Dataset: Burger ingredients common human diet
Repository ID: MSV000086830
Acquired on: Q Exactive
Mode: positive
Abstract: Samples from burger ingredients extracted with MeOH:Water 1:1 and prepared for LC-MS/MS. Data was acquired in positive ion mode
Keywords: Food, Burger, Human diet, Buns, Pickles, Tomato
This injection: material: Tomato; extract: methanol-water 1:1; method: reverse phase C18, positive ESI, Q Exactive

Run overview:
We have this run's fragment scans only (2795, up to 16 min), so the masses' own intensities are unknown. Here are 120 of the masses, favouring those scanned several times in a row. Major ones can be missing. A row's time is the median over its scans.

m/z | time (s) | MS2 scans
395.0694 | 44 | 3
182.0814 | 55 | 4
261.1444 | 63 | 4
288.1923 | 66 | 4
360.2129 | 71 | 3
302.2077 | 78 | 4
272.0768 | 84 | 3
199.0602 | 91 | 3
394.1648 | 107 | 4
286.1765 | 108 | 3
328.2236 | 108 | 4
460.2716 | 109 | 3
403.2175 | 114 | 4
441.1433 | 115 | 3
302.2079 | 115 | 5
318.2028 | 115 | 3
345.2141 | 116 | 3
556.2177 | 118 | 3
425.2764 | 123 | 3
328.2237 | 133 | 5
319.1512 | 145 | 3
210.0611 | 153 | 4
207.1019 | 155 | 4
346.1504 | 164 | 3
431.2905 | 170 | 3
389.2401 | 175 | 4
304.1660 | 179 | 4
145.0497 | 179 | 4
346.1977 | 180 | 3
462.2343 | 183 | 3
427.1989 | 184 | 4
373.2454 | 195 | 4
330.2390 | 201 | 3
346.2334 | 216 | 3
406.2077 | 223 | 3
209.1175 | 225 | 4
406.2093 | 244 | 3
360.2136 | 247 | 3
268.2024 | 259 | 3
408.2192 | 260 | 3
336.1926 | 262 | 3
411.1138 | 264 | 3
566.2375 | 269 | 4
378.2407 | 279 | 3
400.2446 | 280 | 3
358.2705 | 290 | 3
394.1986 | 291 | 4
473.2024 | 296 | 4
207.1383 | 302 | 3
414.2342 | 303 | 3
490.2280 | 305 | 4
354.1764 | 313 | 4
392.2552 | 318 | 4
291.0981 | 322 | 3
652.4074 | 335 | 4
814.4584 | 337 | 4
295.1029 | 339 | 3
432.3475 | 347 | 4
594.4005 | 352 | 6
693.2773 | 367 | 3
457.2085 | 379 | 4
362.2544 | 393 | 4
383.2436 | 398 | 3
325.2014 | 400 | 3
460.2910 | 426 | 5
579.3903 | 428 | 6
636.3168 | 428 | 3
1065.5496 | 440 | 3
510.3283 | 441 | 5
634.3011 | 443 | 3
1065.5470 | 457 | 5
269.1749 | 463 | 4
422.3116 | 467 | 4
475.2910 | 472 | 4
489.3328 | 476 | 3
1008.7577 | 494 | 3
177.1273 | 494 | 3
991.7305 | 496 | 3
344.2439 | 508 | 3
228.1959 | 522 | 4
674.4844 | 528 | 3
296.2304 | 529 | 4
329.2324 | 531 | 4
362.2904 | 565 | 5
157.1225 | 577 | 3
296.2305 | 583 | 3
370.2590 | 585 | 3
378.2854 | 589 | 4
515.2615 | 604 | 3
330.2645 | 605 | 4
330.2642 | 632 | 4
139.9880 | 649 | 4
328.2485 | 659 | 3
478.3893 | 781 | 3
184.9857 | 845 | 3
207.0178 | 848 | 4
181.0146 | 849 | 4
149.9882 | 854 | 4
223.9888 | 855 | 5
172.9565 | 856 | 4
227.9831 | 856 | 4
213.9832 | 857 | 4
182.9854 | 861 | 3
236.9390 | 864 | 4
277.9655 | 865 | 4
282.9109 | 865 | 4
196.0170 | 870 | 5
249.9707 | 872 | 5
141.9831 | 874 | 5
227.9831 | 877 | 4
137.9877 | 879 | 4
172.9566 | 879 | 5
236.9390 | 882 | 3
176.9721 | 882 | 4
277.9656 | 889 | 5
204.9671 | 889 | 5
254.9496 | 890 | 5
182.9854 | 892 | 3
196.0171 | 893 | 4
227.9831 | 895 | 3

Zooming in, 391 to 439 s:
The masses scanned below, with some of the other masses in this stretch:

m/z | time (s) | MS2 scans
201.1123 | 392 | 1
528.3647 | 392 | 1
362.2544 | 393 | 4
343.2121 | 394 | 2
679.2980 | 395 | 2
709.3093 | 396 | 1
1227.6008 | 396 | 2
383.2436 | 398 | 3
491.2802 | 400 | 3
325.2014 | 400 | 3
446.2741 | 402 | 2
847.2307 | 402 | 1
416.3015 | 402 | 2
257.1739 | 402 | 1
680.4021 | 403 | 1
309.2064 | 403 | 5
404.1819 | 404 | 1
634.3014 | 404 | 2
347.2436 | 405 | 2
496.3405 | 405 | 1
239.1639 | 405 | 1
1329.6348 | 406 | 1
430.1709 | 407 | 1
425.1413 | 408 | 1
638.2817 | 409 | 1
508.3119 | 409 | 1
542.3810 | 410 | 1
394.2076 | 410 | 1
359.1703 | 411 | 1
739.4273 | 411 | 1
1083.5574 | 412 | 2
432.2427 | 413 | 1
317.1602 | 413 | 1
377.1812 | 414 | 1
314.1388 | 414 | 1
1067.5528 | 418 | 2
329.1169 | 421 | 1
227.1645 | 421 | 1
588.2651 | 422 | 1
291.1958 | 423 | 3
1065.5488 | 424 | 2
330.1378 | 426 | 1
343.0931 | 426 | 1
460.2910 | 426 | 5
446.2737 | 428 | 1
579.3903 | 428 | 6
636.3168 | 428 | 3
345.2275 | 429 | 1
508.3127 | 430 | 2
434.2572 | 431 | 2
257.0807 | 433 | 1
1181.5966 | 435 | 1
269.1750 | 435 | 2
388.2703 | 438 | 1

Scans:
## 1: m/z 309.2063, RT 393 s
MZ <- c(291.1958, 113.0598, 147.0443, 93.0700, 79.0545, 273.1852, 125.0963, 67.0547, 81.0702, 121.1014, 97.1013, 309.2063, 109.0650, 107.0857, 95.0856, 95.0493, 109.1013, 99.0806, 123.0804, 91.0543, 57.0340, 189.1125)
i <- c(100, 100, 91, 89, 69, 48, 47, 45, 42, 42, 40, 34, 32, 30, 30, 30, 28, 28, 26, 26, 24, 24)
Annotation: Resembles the [M+H-H2O]+ spectrum of FA 18:3;O2 (m/z 293.2111); the precursor differs by +O. That gives C18H29O4+. The link is tentative.

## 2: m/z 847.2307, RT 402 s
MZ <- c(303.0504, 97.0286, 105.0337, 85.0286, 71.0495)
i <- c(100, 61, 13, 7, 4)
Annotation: Tentatively CC1OC(OCC2OC(Oc3c(-c4ccc(O)c(O)c4)oc4cc(O)cc(O)c4c3=O)C(OC3OCC(O)(COC(=O)c4ccccc4)C3O)C(O)C2O)C(O)C(O)C1O or a related isomer (C39H42O21, [M+H]+). (p = 0.51).
Ranked candidates for C39H42O21 [M+H]+: 42% CC1OC(OCC2OC(Oc3c(-c4ccc(O)c(O)c4)oc4cc(O)cc(O)c4c3=O)C(OC3OCC(O)(COC(=O)c4ccccc4)C3O)C(O)C2O)C(O)C(O)C1O | 58% none of these

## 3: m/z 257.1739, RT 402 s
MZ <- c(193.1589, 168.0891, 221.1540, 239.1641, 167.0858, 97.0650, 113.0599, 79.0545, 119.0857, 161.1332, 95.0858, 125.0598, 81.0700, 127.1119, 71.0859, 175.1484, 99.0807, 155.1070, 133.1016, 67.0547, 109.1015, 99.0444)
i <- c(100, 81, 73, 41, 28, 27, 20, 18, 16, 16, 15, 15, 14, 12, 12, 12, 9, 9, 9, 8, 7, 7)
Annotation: Ion C14H25O4+, likely [M+H]+ of C14H24O4; structure open. (p = 0.91)

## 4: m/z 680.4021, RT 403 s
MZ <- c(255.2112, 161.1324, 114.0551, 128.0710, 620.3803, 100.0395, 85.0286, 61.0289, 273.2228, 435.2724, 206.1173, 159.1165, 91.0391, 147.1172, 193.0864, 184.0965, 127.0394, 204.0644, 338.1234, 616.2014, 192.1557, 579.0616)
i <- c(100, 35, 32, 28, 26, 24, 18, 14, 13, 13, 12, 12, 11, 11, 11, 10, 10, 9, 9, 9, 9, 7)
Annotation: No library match. Formula: undetermined. Losses from the precursor: C2H4O2 to 620.3803. By mass alone: 161.1324 C12H17+, 128.0710 C6H10NO2+, 114.0551 C5H8NO2+, 100.0395 C4H6NO2+, 85.0286 C4H5O2+.

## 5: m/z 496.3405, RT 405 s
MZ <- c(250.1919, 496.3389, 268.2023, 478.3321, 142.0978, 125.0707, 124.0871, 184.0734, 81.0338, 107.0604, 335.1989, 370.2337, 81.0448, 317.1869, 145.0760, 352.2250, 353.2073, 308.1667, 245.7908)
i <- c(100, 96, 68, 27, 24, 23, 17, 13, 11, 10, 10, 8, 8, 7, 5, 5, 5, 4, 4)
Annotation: The ion is C24H51NO7P+. A better scan would help confirm this.

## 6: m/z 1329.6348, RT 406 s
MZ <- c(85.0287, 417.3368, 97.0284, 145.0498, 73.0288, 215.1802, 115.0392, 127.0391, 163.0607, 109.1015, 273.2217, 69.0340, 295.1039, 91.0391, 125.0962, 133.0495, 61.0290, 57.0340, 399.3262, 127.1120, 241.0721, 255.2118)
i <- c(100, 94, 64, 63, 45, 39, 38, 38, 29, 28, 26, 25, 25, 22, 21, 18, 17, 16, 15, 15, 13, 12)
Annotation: Ion C61H101O31+, likely [M+H]+ of C61H100O31; structure open. (p = 0.92)

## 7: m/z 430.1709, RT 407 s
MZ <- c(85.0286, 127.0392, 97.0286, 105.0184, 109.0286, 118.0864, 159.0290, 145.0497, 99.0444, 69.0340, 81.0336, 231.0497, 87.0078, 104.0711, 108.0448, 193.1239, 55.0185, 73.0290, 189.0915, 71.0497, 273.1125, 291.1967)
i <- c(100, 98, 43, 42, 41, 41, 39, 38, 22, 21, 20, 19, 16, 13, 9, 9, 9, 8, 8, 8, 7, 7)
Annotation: The ion is C19H28NO10+. (p = 1.00)

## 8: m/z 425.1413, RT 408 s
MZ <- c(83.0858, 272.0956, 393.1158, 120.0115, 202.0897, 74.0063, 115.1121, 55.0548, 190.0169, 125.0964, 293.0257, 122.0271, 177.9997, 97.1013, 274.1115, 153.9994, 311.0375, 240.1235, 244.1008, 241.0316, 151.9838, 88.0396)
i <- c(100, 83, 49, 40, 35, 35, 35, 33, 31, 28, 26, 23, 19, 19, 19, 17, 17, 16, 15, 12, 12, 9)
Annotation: Ion C16H29N2O7S2+, likely [M+H]+ of C16H28N2O7S2; structure open. (p = 0.97)

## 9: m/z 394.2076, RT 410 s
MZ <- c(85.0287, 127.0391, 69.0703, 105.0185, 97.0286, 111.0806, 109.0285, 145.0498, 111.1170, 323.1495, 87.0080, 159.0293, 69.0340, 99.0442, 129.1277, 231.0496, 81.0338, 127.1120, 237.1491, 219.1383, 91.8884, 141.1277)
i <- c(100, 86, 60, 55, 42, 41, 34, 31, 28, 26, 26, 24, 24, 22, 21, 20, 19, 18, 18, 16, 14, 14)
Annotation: Ion C17H32NO9+, likely [M+NH4]+ of C17H28O9; structure open. (p = 0.95).
Ranked candidates for C17H28O9 [M+NH4]+: 14% C=CCCCCCCOC1OC(COC(=O)CC(=O)O)C(O)C(O)C1O (in silico) | 86% none of these

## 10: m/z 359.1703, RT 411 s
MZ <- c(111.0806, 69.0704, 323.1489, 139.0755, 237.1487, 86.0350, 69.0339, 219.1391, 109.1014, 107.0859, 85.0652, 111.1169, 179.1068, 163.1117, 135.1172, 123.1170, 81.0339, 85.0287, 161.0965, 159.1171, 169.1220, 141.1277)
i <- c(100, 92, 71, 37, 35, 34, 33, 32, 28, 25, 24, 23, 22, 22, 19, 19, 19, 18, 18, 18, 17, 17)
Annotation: Ion C17H27O8+, likely [M+H]+ of C17H26O8; structure open. (p = 0.85)

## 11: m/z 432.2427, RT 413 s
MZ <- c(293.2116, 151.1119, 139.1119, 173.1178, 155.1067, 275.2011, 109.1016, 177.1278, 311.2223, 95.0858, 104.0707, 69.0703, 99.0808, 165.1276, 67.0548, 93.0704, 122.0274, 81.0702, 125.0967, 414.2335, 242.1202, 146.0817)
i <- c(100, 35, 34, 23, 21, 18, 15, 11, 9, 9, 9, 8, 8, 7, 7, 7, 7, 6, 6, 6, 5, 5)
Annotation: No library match. Ranked ion formulas (unconfirmed): C21H38NO6S+, score 0.62. Top candidate: [M+H]+ of C21H37NO6S. By mass alone: 173.1178 C9H17O3+, 155.1067 C9H15O2+, 151.1119 C10H15O+, 139.1119 C9H15O+, 109.1016 C8H13+.

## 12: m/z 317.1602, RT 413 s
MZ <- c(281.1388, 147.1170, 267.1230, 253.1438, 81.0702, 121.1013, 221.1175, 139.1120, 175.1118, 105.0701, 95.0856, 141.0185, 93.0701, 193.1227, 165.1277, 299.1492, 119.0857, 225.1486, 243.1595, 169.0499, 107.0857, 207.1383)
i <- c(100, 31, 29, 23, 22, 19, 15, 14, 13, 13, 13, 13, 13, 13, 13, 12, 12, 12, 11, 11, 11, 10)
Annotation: Ion C15H25O7+, likely [M+H]+ of C15H24O7; structure open. (p = 0.96)

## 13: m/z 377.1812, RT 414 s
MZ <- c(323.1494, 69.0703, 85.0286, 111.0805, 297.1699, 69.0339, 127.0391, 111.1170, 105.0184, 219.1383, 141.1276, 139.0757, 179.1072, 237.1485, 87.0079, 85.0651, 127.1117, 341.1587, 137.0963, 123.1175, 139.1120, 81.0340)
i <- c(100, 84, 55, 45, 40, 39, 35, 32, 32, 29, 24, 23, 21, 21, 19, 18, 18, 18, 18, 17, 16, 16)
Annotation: Appears at about the same time as scan 9, and the two masses fit one molecule, C17H28O9, as [M+NH4]+ there and [M+H]+ here. That would make the ion C17H29O9+.

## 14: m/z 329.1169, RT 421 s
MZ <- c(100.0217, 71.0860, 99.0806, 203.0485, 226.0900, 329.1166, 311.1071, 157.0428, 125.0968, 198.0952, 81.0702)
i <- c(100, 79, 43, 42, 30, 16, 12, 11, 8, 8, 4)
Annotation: Ion C14H21N2O5S+, likely [M+H]+ of C14H20N2O5S; structure open. (p = 0.78)

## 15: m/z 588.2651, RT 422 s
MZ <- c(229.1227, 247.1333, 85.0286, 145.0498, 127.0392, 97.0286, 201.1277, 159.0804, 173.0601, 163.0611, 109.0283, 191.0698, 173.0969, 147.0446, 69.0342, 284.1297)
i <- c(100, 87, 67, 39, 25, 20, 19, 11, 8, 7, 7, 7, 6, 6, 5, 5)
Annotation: Ion C27H42NO13+, likely [M+NH4]+ of C27H38O13; structure open. (p = 0.99)

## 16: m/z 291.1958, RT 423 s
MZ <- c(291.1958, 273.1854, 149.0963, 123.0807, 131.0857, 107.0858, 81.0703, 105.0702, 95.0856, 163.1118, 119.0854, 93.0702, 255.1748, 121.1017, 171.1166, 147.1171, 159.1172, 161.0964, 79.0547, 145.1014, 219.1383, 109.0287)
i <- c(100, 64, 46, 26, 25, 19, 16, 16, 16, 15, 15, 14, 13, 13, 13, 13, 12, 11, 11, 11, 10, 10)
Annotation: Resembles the [M+H]+ spectrum of 8-[3-oxo-2-[(E)-pent-2-enyl]cyclopenten-1-yl]octanoic acid (CCC=CCC1=C(CCCCCCCC(=O)O)CCC1=O, m/z 293.2111); the precursor differs by -H2. Likely C18H26O3, observed as [M+H]+. The link is tentative.

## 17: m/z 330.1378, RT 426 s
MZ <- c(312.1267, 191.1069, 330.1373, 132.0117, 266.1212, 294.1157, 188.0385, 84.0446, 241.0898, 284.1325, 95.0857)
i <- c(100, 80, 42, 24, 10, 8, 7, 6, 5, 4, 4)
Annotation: The ion is C15H24NO5S+. (p = 0.99)

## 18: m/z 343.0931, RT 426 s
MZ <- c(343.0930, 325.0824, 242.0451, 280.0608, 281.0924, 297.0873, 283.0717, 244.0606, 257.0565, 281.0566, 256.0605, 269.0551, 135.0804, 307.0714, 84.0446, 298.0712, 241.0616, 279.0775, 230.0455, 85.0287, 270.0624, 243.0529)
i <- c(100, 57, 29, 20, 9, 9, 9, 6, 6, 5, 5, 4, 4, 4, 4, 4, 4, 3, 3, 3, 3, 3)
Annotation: Ion C17H15N2O6+, likely [M+H]+ of C17H14N2O6; structure open. (p = 0.88)

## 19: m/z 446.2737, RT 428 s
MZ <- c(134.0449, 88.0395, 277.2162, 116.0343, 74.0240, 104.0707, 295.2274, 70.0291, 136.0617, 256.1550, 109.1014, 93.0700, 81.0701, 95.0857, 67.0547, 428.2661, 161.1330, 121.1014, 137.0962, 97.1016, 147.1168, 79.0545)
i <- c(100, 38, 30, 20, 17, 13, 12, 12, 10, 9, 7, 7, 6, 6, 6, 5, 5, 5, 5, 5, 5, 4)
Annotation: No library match. Formula: undetermined. By mass alone: 116.0343 C4H6NO3+, 104.0707 C4H10NO2+, 88.0395 C3H6NO2+, 74.0240 C2H4NO2+, 70.0291 C3H4NO+.

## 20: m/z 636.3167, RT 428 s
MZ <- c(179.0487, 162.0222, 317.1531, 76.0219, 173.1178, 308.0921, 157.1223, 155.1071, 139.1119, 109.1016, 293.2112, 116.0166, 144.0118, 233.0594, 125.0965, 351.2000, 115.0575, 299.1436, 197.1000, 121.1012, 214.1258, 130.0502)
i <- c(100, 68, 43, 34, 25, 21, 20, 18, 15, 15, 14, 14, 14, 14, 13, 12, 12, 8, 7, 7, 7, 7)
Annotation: Ion C28H50N3O11S+, likely [M+H]+ of C28H49N3O11S; structure open. (p = 0.76)

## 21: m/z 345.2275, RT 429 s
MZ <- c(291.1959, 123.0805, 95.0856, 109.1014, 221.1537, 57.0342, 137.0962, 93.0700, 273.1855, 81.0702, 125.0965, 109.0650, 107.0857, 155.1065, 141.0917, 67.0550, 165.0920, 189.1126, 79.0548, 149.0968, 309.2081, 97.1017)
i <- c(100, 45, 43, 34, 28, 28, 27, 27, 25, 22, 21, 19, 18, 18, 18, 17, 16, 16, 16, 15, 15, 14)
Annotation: The ion is C18H33O6+. Another ion of the same compound would help confirm this. (p = 0.98)

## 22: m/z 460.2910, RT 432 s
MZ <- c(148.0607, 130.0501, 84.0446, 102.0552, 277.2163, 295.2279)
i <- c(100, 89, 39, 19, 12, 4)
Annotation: Ion C23H42NO8+, likely [M+H]+ of C23H41NO8; structure open. (p = 0.95)

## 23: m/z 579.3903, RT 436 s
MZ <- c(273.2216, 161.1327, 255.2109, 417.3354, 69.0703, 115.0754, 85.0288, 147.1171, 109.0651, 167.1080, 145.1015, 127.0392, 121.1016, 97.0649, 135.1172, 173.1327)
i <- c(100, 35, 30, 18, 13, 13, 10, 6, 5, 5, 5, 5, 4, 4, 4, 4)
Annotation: Timosaponin a1, CC1CCC2(OC1)OC1CC3C4CCC5CC(OC6OC(CO)C(O)C(O)C6O)CCC5(C)C4CCC3(C)C1C2C or a close isomer (C33H54O8, [M+H]+). (p = 0.90).
Ranked candidates: 37% Timosaponin a1, CC1CCC2(OC1)OC1CC3C4CCC5CC(OC6OC(CO)C(O)C(O)C6O)CCC5(C)C4CCC3(C)C1C2C as [M+H]+ | 5% Asparagoside B, CC(CCC1(O)OC2CC3C4CCC5CC(O)CCC5(C)C4CCC3(C)C2C1C)COC1OC(CO)C(O)C(O)C1O as [M+H-H2O]+ | 3% CC1CCC2(OC1)OC1CC3C4CCC5CC(OC(O)C(O)=C(O)C(O)CCO)CCC5(C)C4CCC3(C)C1C2C as [M+H]+ | 55% none of these

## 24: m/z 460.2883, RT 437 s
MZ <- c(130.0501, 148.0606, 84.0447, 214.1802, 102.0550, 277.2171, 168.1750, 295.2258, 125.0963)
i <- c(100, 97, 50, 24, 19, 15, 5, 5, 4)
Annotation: Ion C23H42NO8+, likely [M+H]+ of C23H41NO8; structure open. (p = 0.93)

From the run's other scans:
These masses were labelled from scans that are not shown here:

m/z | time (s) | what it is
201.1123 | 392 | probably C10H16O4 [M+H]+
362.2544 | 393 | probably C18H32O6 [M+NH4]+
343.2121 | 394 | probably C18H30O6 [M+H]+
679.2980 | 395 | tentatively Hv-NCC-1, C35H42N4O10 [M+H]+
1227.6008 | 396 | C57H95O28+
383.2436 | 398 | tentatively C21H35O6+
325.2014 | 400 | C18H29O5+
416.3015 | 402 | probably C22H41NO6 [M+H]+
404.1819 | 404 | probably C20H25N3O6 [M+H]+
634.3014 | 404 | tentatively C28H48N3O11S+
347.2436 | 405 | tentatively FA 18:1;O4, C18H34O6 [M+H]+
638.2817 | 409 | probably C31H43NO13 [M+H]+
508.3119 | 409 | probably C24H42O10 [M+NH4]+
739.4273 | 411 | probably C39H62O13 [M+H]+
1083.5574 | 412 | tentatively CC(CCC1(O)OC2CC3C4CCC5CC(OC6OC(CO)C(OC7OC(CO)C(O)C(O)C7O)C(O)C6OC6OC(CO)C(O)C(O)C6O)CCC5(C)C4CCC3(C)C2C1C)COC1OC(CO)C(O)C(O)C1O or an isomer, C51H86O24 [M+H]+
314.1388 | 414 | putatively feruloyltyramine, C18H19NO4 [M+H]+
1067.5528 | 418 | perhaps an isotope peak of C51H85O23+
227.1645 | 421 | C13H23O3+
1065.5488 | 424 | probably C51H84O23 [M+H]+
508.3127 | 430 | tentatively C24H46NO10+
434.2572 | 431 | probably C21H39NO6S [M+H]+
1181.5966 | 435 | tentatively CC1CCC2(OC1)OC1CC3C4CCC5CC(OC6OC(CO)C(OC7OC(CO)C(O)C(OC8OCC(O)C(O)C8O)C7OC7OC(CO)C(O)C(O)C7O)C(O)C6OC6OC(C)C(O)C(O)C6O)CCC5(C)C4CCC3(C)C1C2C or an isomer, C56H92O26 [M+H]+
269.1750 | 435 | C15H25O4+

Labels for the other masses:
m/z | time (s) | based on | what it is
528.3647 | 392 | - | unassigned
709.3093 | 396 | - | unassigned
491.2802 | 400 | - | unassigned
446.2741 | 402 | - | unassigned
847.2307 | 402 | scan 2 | tentatively CC1OC(OCC2OC(Oc3c(-c4ccc(O)c(O)c4)oc4cc(O)cc(O)c4c3=O)C(OC3OCC(O)(COC(=O)c4ccccc4)C3O)C(O)C2O)C(O)C(O)C1O or an isomer, C39H42O21 [M+H]+
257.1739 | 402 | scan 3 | probably C14H24O4 [M+H]+
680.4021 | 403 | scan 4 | unassigned
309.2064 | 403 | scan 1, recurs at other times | C18H29O4+ (perhaps background, or a peak's tail)
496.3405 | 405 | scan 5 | probably C24H51NO7P+
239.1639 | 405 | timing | probably [M+H-H2O]+ of the molecule that gives 257.1739 (C14H24O4)
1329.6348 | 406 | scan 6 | probably C61H100O31 [M+H]+
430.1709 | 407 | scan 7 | C19H28NO10+
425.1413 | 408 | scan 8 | probably C16H28N2O7S2 [M+H]+
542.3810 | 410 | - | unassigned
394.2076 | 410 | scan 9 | probably C17H28O9 [M+NH4]+
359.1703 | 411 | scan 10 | probably C17H26O8 [M+H]+
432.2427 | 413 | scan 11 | unassigned
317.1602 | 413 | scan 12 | probably C15H24O7 [M+H]+
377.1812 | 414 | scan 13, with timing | probably [M+H]+ of the molecule that gives 394.2076 (C17H28O9)
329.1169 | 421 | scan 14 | probably C14H20N2O5S [M+H]+
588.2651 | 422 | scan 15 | probably C27H38O13 [M+NH4]+
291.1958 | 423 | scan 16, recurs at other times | probably C18H26O3 [M+H]+ (perhaps background, or a peak's tail)
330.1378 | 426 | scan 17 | C15H24NO5S+
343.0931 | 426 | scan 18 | probably C17H14N2O6 [M+H]+
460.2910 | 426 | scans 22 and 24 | probably C23H41NO8 [M+H]+
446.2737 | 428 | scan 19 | unassigned
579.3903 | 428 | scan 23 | Timosaponin a1 or an isomer, C33H54O8 [M+H]+
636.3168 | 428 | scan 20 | probably C28H49N3O11S [M+H]+
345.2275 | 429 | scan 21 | probably C18H33O6+
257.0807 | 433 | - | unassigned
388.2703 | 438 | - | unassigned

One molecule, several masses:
- At 402 s, 2 masses probably come from one molecule, C14H24O4: 257.1739 [M+H]+ and 239.1639 [M+H-H2O]+.
- At 410 s, 2 masses probably come from one molecule, C17H28O9: 394.2076 [M+NH4]+ and 377.1812 [M+H]+.